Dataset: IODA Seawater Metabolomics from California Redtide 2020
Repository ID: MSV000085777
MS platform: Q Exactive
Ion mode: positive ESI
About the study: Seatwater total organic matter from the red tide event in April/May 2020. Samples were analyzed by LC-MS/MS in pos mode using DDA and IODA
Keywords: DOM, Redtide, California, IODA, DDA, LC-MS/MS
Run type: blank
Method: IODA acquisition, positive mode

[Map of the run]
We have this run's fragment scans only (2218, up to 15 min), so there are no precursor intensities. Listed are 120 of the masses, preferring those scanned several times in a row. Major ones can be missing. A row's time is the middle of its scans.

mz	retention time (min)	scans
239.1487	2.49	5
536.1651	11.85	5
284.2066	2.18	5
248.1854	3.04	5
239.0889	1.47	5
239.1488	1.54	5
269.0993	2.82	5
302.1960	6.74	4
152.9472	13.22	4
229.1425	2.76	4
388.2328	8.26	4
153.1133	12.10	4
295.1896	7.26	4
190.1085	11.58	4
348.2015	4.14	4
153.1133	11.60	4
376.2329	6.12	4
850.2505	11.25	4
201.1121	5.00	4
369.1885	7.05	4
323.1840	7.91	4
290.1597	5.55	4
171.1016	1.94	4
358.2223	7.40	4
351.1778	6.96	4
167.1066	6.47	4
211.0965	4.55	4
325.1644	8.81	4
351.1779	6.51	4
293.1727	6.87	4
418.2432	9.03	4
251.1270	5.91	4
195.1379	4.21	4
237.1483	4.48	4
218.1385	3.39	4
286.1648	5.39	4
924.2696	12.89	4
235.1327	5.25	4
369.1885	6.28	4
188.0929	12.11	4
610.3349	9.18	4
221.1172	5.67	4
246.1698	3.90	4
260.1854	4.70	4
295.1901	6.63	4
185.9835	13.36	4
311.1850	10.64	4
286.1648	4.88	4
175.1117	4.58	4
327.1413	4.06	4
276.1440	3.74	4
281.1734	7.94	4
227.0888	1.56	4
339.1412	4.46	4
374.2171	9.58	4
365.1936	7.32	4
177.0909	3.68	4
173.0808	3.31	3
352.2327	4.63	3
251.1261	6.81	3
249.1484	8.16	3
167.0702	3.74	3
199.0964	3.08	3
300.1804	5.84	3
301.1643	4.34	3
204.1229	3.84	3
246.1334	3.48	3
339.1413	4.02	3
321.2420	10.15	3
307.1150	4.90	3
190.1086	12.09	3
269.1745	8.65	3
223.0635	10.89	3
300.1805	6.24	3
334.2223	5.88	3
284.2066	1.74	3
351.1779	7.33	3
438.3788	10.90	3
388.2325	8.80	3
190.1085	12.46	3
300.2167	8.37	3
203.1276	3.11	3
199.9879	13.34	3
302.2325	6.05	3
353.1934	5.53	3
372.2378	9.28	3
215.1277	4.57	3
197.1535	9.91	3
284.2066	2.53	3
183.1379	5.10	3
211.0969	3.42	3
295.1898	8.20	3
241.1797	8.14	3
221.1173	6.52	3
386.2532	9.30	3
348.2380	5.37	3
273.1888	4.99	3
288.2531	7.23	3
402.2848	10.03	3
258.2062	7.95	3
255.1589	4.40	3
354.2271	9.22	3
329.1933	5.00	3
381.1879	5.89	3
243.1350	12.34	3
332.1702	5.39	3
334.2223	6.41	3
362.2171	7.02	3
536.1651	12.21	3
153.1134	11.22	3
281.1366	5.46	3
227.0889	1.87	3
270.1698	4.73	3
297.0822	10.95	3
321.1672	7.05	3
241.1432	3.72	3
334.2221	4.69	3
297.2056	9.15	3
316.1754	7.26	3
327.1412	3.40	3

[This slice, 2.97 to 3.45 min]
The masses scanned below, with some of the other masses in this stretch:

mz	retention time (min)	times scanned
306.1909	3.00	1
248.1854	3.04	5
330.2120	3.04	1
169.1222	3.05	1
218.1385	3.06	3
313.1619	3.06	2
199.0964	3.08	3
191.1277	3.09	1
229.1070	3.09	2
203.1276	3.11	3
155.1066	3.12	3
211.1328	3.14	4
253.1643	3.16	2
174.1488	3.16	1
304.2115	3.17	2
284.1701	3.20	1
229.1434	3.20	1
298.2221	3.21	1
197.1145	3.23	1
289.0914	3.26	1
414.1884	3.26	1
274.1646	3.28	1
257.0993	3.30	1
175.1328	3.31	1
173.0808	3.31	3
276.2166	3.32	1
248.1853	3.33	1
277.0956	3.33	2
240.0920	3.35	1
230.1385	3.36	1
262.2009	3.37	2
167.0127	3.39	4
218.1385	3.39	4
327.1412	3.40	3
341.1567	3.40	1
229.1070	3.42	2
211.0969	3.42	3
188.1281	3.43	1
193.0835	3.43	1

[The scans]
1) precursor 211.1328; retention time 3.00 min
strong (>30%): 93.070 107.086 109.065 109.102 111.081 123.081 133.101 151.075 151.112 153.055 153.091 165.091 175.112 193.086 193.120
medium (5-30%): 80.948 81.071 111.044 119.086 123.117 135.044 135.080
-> Ion C12H19O3+, likely [M+H]+ of C12H18O3; structure open.
Annotated peaks:
  175.112 C12H15O+ (loss of 2 H2O)
  165.091 C10H13O2+ (loss of C2H6O)
  153.091 C9H13O2+ (loss of C3H6O)
  153.055 C8H9O3+ (loss of C4H10)
  151.112 C10H15O+ (loss of C2H4O2)
  151.075 C9H11O2+ (loss of C3H8O)
  135.080 C9H11O+ (loss of C3H8O2)
  133.101 C10H13+ (loss of C2H6O3)
  123.117 C9H15+ (loss of C3H4O3)
  119.086 C9H11+ (loss of C3H8O3)
  111.081 C7H11O+ (loss of C5H8O2)
  111.044 C6H7O2+ (loss of C6H12O)
  109.102 C8H13+ (loss of C4H6O3)
  109.065 C7H9O+ (loss of C5H10O2)
  107.086 C8H11+ (loss of C4H8O3)
  93.070 C7H9+ (loss of C5H10O3)
  81.071 C6H9+ (loss of C6H10O3)

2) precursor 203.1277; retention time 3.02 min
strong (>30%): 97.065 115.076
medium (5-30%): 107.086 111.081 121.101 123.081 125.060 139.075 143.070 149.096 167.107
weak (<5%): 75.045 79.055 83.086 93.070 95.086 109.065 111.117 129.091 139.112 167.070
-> Ion C10H19O4+, likely [M+H]+ of C10H18O4; structure open.
Annotated peaks:
  167.107 C10H15O2+ (loss of 2 H2O)
  149.096 C10H13O+ (loss of 3 H2O)
  143.070 C7H11O3+ (loss of C3H8O)
  129.091 C7H13O2+ (loss of C3H6O2)
  125.060 C7H9O2+
  115.076 C6H11O2+ (loss of C4H8O2)
  111.081 C7H11O+ (loss of C3H8O3)
  107.086 C8H11+
  97.065 C6H9O+ (loss of C4H10O3)
  95.086 C7H11+ (loss of C3H8O4)
  93.070 C7H9+
  83.086 C6H11+ (loss of C4H8O4)
  75.045 C3H7O2+ (loss of C7H12O2)

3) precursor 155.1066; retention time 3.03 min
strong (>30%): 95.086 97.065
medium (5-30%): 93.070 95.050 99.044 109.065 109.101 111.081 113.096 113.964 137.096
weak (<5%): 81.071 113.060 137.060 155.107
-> The ion is C9H15O2+.
Annotated peaks:
  155.107 C9H15O2+ (precursor)
  113.096 C7H13O+ (loss of C2H2O)
  111.081 C7H11O+ (loss of C2H4O)
  109.101 C8H13+ (loss of CH2O2)
  109.065 C7H9O+ (loss of C2H6O)
  99.044 C5H7O2+ (loss of C4H8)
  97.065 C6H9O+ (loss of C3H6O)
  95.086 C7H11+ (loss of C2H4O2)
  95.050 C6H7O+ (loss of C3H8O)
  93.070 C7H9+ (loss of C2H6O2)
  81.071 C6H9+ (loss of C3H6O2)

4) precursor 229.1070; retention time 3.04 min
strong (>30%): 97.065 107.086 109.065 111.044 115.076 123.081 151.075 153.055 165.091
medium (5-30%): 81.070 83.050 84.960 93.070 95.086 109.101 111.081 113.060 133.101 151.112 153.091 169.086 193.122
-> The ion is C11H17O5+.
Annotated peaks:
  169.086 C9H13O3+ (loss of C2H4O2)
  165.091 C10H13O2+ (loss of CH2O2 + H2O)
  153.091 C9H13O2+ (loss of C2H4O3)
  153.055 C8H9O3+ (loss of C3H8O2)
  151.112 C10H15O+ (loss of CH2O4)
  151.075 C9H11O2+ (loss of C2H6O3)
  133.101 C10H13+ (loss of CH4O5)
  115.076 C6H11O2+ (loss of C5H6O3)
  113.060 C6H9O2+ (loss of C5H8O3)
  111.081 C7H11O+ (loss of C4H6O4)
  111.044 C6H7O2+ (loss of C5H10O3)
  109.101 C8H13+ (loss of C3H4O5)
  109.065 C7H9O+ (loss of C4H8O4)
  107.086 C8H11+ (loss of C3H6O5)
  97.065 C6H9O+ (loss of C5H8O4)
  95.086 C7H11+ (loss of C4H6O5)
  93.070 C7H9+ (loss of C4H8O5)
  83.050 C5H7O+ (loss of C6H10O4)
  81.070 C6H9+ (loss of C5H8O5)

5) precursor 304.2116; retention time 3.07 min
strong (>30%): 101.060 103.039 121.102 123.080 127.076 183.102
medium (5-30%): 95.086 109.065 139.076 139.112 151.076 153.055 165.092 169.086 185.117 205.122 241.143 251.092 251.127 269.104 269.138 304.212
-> Ion formula probably C15H30NO5+.
Annotated peaks:
  304.212 C15H30NO5+ (precursor)
  241.143 C13H21O4+
  205.122 C13H17O2+
  185.117 C10H17O3+ (loss of C5H13NO2)
  165.092 C10H13O2+
  153.055 C8H9O3+
  151.076 C9H11O2+
  139.112 C9H15O+ (loss of C6H15NO4)
  127.076 C7H11O2+ (loss of C8H19NO3)
  109.065 C7H9O+
  103.039 C4H7O3+
  101.060 C5H9O2+
  95.086 C7H11+

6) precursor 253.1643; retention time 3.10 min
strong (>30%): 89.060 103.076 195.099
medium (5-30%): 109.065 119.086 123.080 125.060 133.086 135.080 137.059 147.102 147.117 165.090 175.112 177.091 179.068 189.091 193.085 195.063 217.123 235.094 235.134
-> The ion is C11H25O6+. Likely class: Organooxygen compounds.
Annotated peaks:
  165.090 C10H13O2+
  147.102 C7H15O3+ (loss of C4H10O3)
  137.059 C8H9O2+
  135.080 C9H11O+
  133.086 C6H13O3+ (loss of C5H12O3)
  125.060 C7H9O2+
  119.086 C9H11+
  109.065 C7H9O+
  103.076 C5H11O2+ (loss of C6H14O4)
  89.060 C4H9O2+ (loss of C7H16O4)

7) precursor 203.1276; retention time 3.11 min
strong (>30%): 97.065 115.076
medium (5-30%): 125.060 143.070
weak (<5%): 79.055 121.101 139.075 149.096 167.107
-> Ion C10H19O4+, likely [M+H]+ of C10H18O4; structure open.
Annotated peaks:
  167.107 C10H15O2+ (loss of 2 H2O)
  143.070 C7H11O3+ (loss of C3H8O)
  125.060 C7H9O2+
  115.076 C6H11O2+ (loss of C4H8O2)
  97.065 C6H9O+ (loss of C4H10O3)

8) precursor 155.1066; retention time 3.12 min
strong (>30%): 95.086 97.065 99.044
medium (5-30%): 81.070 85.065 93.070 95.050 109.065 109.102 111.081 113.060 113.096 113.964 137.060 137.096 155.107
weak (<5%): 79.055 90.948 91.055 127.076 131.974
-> The ion is C9H15O2+.
Annotated peaks:
  155.107 C9H15O2+ (precursor)
  113.096 C7H13O+ (loss of C2H2O)
  113.060 C6H9O2+ (loss of C3H6)
  111.081 C7H11O+ (loss of C2H4O)
  109.102 C8H13+ (loss of CH2O2)
  109.065 C7H9O+ (loss of C2H6O)
  99.044 C5H7O2+ (loss of C4H8)
  97.065 C6H9O+ (loss of C3H6O)
  95.086 C7H11+ (loss of C2H4O2)
  95.050 C6H7O+ (loss of C3H8O)
  93.070 C7H9+ (loss of C2H6O2)
  85.065 C5H9O+ (loss of C4H6O)
  81.070 C6H9+ (loss of C3H6O2)

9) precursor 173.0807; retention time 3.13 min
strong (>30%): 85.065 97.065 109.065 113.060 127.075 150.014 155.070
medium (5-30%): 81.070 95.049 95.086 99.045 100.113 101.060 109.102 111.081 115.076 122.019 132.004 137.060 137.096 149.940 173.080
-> The ion is C8H13O4+.
Annotated peaks:
  173.080 C8H13O4+ (precursor)
  155.070 C8H11O3+ (loss of H2O)
  137.060 C8H9O2+ (loss of 2 H2O)
  127.075 C7H11O2+ (loss of CH2O2)
  115.076 C6H11O2+ (loss of C2H2O2)
  113.060 C6H9O2+ (loss of C2H4O2)
  111.081 C7H11O+ (loss of CH2O3)
  109.065 C7H9O+ (loss of CH2O2 + H2O)
  101.060 C5H9O2+ (loss of C3H4O2)
  99.045 C5H7O2+ (loss of C3H6O2)
  97.065 C6H9O+ (loss of C2H4O3)
  95.086 C7H11+ (loss of CH2O4)
  95.049 C6H7O+ (loss of C2H6O3)
  85.065 C5H9O+ (loss of C3H4O3)
  81.070 C6H9+ (loss of C2H4O4)

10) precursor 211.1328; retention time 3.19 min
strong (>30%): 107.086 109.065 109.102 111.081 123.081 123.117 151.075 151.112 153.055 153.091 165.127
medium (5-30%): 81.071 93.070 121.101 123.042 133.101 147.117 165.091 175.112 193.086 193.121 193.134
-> The ion is C12H19O3+.
Annotated peaks:
  175.112 C12H15O+ (loss of 2 H2O)
  165.127 C11H17O+ (loss of CH2O2)
  165.091 C10H13O2+ (loss of C2H6O)
  153.091 C9H13O2+ (loss of C3H6O)
  153.055 C8H9O3+ (loss of C4H10)
  151.112 C10H15O+ (loss of C2H4O2)
  151.075 C9H11O2+ (loss of C3H8O)
  147.117 C11H15+ (loss of CH2O2 + H2O)
  133.101 C10H13+ (loss of C2H6O3)
  123.117 C9H15+ (loss of C3H4O3)
  111.081 C7H11O+ (loss of C5H8O2)
  109.102 C8H13+ (loss of C4H6O3)
  109.065 C7H9O+ (loss of C5H10O2)
  107.086 C8H11+ (loss of C4H8O3)
  93.070 C7H9+ (loss of C5H10O3)
  81.071 C6H9+ (loss of C6H10O3)

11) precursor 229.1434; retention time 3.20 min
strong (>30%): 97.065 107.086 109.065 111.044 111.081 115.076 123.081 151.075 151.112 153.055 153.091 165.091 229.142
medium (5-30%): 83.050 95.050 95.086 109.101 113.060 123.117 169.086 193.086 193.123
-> The ion is C12H21O4+.
Annotated peaks:
  229.142 C12H21O4+ (precursor)
  193.123 C12H17O2+ (loss of 2 H2O)
  169.086 C9H13O3+ (loss of C3H8O)
  165.091 C10H13O2+
  153.091 C9H13O2+ (loss of C3H8O2)
  151.112 C10H15O+ (loss of C2H6O3)
  151.075 C9H11O2+
  123.117 C9H15+ (loss of C3H6O4)
  115.076 C6H11O2+ (loss of C6H10O2)
  113.060 C6H9O2+ (loss of C6H12O2)
  111.081 C7H11O+ (loss of C5H10O3)
  111.044 C6H7O2+ (loss of C6H14O2)
  109.101 C8H13+ (loss of C4H8O4)
  109.065 C7H9O+ (loss of C5H12O3)
  107.086 C8H11+ (loss of C4H10O4)
  97.065 C6H9O+ (loss of C6H12O3)
  95.086 C7H11+ (loss of C5H10O4)
  95.050 C6H7O+ (loss of C6H14O3)
  83.050 C5H7O+ (loss of C7H14O3)

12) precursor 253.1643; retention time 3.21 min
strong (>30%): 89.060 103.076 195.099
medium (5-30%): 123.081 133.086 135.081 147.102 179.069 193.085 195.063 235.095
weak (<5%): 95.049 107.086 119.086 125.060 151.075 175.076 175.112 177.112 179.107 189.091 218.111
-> The ion is C11H25O6+. This scan alone may not settle the call.
Annotated peaks:
  177.112 C8H17O4+ (loss of C3H8O2)
  151.075 C9H11O2+
  147.102 C7H15O3+ (loss of C4H10O3)
  135.081 C9H11O+
  133.086 C6H13O3+ (loss of C5H12O3)
  107.086 C8H11+
  103.076 C5H11O2+ (loss of C6H14O4)
  89.060 C4H9O2+ (loss of C7H16O4)

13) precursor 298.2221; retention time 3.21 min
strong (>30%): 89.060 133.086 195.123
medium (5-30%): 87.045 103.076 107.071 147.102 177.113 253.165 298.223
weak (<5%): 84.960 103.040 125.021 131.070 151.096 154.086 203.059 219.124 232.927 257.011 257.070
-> Ion formula probably C13H32NO6+.
Annotated peaks:
  298.223 C13H32NO6+ (precursor)
  253.165 C11H25O6+ (loss of C2H7N)
  195.123 C8H19O5+ (loss of C5H13NO)
  151.096 C6H15O4+ (loss of C7H17NO2)
  147.102 C7H15O3+
  133.086 C6H13O3+
  107.071 C4H11O3+ (loss of C9H21NO3)
  103.076 C5H11O2+
  89.060 C4H9O2+
  87.045 C4H7O2+

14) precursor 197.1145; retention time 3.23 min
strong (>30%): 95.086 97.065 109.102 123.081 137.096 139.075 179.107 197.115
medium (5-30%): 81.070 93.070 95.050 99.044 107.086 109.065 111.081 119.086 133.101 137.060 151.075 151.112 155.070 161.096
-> Ion C9H18NaO3+, likely [M+Na]+ of C9H18O3; structure open.
Annotated peaks:
  197.115 C9H18NaO3+ (precursor)
  119.086 C9H11+
  111.081 C7H11O+
  109.102 C8H13+
  109.065 C7H9O+
  107.086 C8H11+
  99.044 C5H7O2+
  97.065 C6H9O+
  95.086 C7H11+
  95.050 C6H7O+
  93.070 C7H9+
  81.070 C6H9+

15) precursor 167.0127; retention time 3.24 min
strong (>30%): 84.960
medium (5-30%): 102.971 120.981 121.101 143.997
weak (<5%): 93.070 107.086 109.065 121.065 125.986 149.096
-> Reads as inorganic or metal-containing ion.

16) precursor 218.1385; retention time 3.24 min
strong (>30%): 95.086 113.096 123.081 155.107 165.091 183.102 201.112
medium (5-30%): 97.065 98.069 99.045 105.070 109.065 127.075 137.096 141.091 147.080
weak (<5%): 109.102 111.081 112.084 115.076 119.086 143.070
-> The ion is C10H20NO4+.
Annotated peaks:
  201.112 C10H17O4+ (loss of NH3)
  183.102 C10H15O3+ (loss of H2O + NH3)
  165.091 C10H13O2+ (loss of 2 H2O + NH3)
  155.107 C9H15O2+ (loss of CH5NO2)
  147.080 C10H11O+
  141.091 C8H13O2+ (loss of C2H7NO2)
  127.075 C7H11O2+ (loss of C3H9NO2)
  119.086 C9H11+
  115.076 C6H11O2+ (loss of C4H9NO2)
  113.096 C7H13O+ (loss of C3H7NO3)
  111.081 C7H11O+ (loss of C3H9NO3)
  109.065 C7H9O+
  105.070 C8H9+
  99.045 C5H7O2+ (loss of C5H13NO2)
  97.065 C6H9O+ (loss of C4H11NO3)
  95.086 C7H11+ (loss of C3H9NO4)

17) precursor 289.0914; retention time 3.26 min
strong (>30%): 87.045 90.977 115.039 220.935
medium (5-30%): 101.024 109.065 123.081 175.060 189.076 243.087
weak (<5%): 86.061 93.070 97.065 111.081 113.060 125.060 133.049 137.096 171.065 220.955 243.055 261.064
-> Ion formula probably C12H17O8+.

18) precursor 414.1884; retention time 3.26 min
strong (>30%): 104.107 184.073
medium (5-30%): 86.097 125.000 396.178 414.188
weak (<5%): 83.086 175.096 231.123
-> A weak lead: LPC 8:1;O2, C16H32NO9P, [M+H]+.
Annotated peaks:
  414.188 C16H33NO9P+ (precursor)
  396.178 C16H31NO8P+ (loss of H2O)
  184.073 C5H15NO4P+
  125.000 C2H6O4P+
  104.107 C5H14NO+
  86.097 C5H12N+

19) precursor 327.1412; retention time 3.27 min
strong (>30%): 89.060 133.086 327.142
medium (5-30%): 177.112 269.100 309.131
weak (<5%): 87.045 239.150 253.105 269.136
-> Ion formula probably C14H24NaO7+.
Annotated peaks:
  327.142 C14H24NaO7+ (precursor)
  309.131 C14H22NaO6+ (loss of H2O)
  269.136 C12H22NaO5+ (loss of C2H2O2)
  269.100 C11H18NaO6+ (loss of C3H6O)
  177.112 C8H17O4+ (loss of C6H7NaO3)
  133.086 C6H13O3+ (loss of C8H11NaO4)
  89.060 C4H9O2+

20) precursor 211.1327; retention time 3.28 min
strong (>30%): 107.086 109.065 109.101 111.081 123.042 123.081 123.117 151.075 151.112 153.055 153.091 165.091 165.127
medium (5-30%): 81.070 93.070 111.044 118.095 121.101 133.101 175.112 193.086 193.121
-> Ion C12H19O3+, likely [M+H]+ of C12H18O3; structure open.
Annotated peaks:
  175.112 C12H15O+ (loss of 2 H2O)
  165.127 C11H17O+ (loss of CH2O2)
  165.091 C10H13O2+ (loss of C2H6O)
  153.091 C9H13O2+ (loss of C3H6O)
  153.055 C8H9O3+ (loss of C4H10)
  151.112 C10H15O+ (loss of C2H4O2)
  151.075 C9H11O2+ (loss of C3H8O)
  133.101 C10H13+ (loss of C2H6O3)
  123.117 C9H15+ (loss of C3H4O3)
  111.081 C7H11O+ (loss of C5H8O2)
  111.044 C6H7O2+ (loss of C6H12O)
  109.101 C8H13+ (loss of C4H6O3)
  109.065 C7H9O+ (loss of C5H10O2)
  107.086 C8H11+ (loss of C4H8O3)
  93.070 C7H9+ (loss of C5H10O3)
  81.070 C6H9+ (loss of C6H10O3)

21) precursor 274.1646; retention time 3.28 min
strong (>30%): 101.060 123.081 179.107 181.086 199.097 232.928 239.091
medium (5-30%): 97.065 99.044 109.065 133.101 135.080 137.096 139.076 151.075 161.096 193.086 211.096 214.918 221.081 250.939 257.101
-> Ion C13H24NO5+, likely [M+NH4]+ of C13H20O5; structure open.
Annotated peaks:
  199.097 C10H15O4+ (loss of C3H9NO)
  193.086 C11H13O3+
  181.086 C10H13O3+
  179.107 C11H15O2+
  161.096 C11H13O+
  135.080 C9H11O+
  133.101 C10H13+
  109.065 C7H9O+ (loss of C6H15NO4)
  101.060 C5H9O2+ (loss of C8H15NO3)
  99.044 C5H7O2+ (loss of C8H17NO3)
  97.065 C6H9O+ (loss of C7H15NO4)

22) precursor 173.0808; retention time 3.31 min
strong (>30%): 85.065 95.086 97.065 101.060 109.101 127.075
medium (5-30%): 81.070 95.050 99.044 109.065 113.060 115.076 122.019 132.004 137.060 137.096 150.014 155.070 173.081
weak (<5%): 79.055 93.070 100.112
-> The ion is C8H13O4+.
Annotated peaks:
  173.081 C8H13O4+ (precursor)
  155.070 C8H11O3+ (loss of H2O)
  137.060 C8H9O2+ (loss of 2 H2O)
  127.075 C7H11O2+ (loss of CH2O2)
  115.076 C6H11O2+ (loss of C2H2O2)
  113.060 C6H9O2+ (loss of C2H4O2)
  109.065 C7H9O+ (loss of CH2O2 + H2O)
  101.060 C5H9O2+ (loss of C3H4O2)
  99.044 C5H7O2+ (loss of C3H6O2)
  97.065 C6H9O+ (loss of C2H4O3)
  95.086 C7H11+ (loss of CH2O4)
  95.050 C6H7O+ (loss of C2H6O3)
  85.065 C5H9O+ (loss of C3H4O3)
  81.070 C6H9+ (loss of C2H4O4)
  79.055 C6H7+ (loss of C2H6O4)

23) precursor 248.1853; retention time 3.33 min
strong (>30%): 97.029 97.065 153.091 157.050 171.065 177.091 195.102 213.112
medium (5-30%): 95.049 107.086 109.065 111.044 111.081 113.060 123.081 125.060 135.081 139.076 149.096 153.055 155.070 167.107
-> Ion C12H26NO4+, likely [M+NH4]+ of C12H22O4; structure open.
Annotated peaks:
  167.107 C10H15O2+
  153.091 C9H13O2+
  149.096 C10H13O+
  135.081 C9H11O+
  125.060 C7H9O2+
  113.060 C6H9O2+
  111.081 C7H11O+
  111.044 C6H7O2+
  109.065 C7H9O+
  107.086 C8H11+
  97.065 C6H9O+
  97.029 C5H5O2+
  95.049 C6H7O+

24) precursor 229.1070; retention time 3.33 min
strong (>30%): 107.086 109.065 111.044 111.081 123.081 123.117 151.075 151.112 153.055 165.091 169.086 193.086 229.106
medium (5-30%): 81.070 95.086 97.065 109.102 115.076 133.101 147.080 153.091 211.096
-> The ion is C11H17O5+.
Annotated peaks:
  229.106 C11H17O5+ (precursor)
  211.096 C11H15O4+ (loss of H2O)
  193.086 C11H13O3+ (loss of 2 H2O)
  169.086 C9H13O3+ (loss of C2H4O2)
  165.091 C10H13O2+ (loss of CH2O2 + H2O)
  153.091 C9H13O2+ (loss of C2H4O3)
  153.055 C8H9O3+ (loss of C3H8O2)
  151.112 C10H15O+ (loss of CH2O4)
  151.075 C9H11O2+ (loss of C2H6O3)
  147.080 C10H11O+
  133.101 C10H13+ (loss of CH4O5)
  123.117 C9H15+ (loss of C2H2O5)
  115.076 C6H11O2+ (loss of C5H6O3)
  111.081 C7H11O+ (loss of C4H6O4)
  111.044 C6H7O2+ (loss of C5H10O3)
  109.102 C8H13+ (loss of C3H4O5)
  109.065 C7H9O+ (loss of C4H8O4)
  107.086 C8H11+ (loss of C3H6O5)
  97.065 C6H9O+ (loss of C5H8O4)
  95.086 C7H11+ (loss of C4H6O5)
  81.070 C6H9+ (loss of C5H8O5)

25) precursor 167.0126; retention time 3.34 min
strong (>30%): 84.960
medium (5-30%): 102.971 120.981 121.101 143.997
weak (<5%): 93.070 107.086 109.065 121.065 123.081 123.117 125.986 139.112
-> Reads as inorganic or metal-containing ion.

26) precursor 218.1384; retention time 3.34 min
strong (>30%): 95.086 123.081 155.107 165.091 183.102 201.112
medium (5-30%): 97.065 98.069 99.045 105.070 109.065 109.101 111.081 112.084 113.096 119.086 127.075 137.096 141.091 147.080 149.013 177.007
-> The ion is C10H20NO4+.
Annotated peaks:
  201.112 C10H17O4+ (loss of NH3)
  183.102 C10H15O3+ (loss of H2O + NH3)
  165.091 C10H13O2+ (loss of 2 H2O + NH3)
  155.107 C9H15O2+ (loss of CH5NO2)
  147.080 C10H11O+
  141.091 C8H13O2+ (loss of C2H7NO2)
  127.075 C7H11O2+ (loss of C3H9NO2)
  119.086 C9H11+
  113.096 C7H13O+ (loss of C3H7NO3)
  111.081 C7H11O+ (loss of C3H9NO3)
  109.101 C8H13+ (loss of C2H7NO4)
  109.065 C7H9O+
  105.070 C8H9+
  99.045 C5H7O2+ (loss of C5H13NO2)
  97.065 C6H9O+ (loss of C4H11NO3)
  95.086 C7H11+ (loss of C3H9NO4)

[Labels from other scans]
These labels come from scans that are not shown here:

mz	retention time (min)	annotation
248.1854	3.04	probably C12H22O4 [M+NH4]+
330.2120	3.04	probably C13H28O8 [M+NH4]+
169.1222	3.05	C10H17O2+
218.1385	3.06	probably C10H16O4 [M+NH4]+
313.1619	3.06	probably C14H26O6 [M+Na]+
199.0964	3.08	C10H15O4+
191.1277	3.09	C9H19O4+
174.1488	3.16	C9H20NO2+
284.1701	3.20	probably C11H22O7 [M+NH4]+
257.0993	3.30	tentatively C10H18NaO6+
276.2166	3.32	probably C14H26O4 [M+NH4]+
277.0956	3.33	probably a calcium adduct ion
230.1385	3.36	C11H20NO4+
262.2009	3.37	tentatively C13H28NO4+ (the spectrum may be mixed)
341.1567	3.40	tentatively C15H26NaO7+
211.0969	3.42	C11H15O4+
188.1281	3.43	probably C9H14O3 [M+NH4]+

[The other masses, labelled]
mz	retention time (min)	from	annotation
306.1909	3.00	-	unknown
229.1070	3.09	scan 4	C11H17O5+
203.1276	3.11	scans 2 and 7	probably C10H18O4 [M+H]+
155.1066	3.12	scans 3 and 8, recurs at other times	C9H15O2+ (perhaps background, or a peak's tail)
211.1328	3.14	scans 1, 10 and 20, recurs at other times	probably C12H18O3 [M+H]+ (perhaps background, or a peak's tail)
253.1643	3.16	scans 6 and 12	C11H25O6+
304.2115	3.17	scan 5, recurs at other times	tentatively C15H30NO5+ (perhaps background, or a peak's tail)
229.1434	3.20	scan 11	C12H21O4+
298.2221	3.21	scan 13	tentatively C13H32NO6+
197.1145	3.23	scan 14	probably C9H18O3 [M+Na]+
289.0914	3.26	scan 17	tentatively C12H17O8+
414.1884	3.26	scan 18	tentatively LPC 8:1;O2, C16H32NO9P [M+H]+
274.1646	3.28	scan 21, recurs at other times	probably C13H20O5 [M+NH4]+ (perhaps background, or a peak's tail)
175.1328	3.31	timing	probably [M+H]+ of the molecule that gives 197.1145 (C9H18O3)
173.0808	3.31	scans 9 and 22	C8H13O4+
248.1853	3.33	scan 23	probably C12H22O4 [M+NH4]+
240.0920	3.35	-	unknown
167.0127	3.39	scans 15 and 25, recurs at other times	probably an inorganic or metal-containing ion (perhaps background, or a peak's tail)
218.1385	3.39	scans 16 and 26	C10H20NO4+
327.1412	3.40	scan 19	tentatively C14H24NaO7+
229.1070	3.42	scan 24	C11H17O5+
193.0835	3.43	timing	probably [M+Na]+ of the molecule that gives 188.1281 (C9H14O3)

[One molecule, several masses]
- At 3.23 min, 2 masses probably come from one molecule, C9H18O3: 197.1145 [M+Na]+ and 175.1328 [M+H]+.
- At 3.43 min, 2 masses probably come from one molecule, C9H14O3: 188.1281 [M+NH4]+ and 193.0835 [M+Na]+.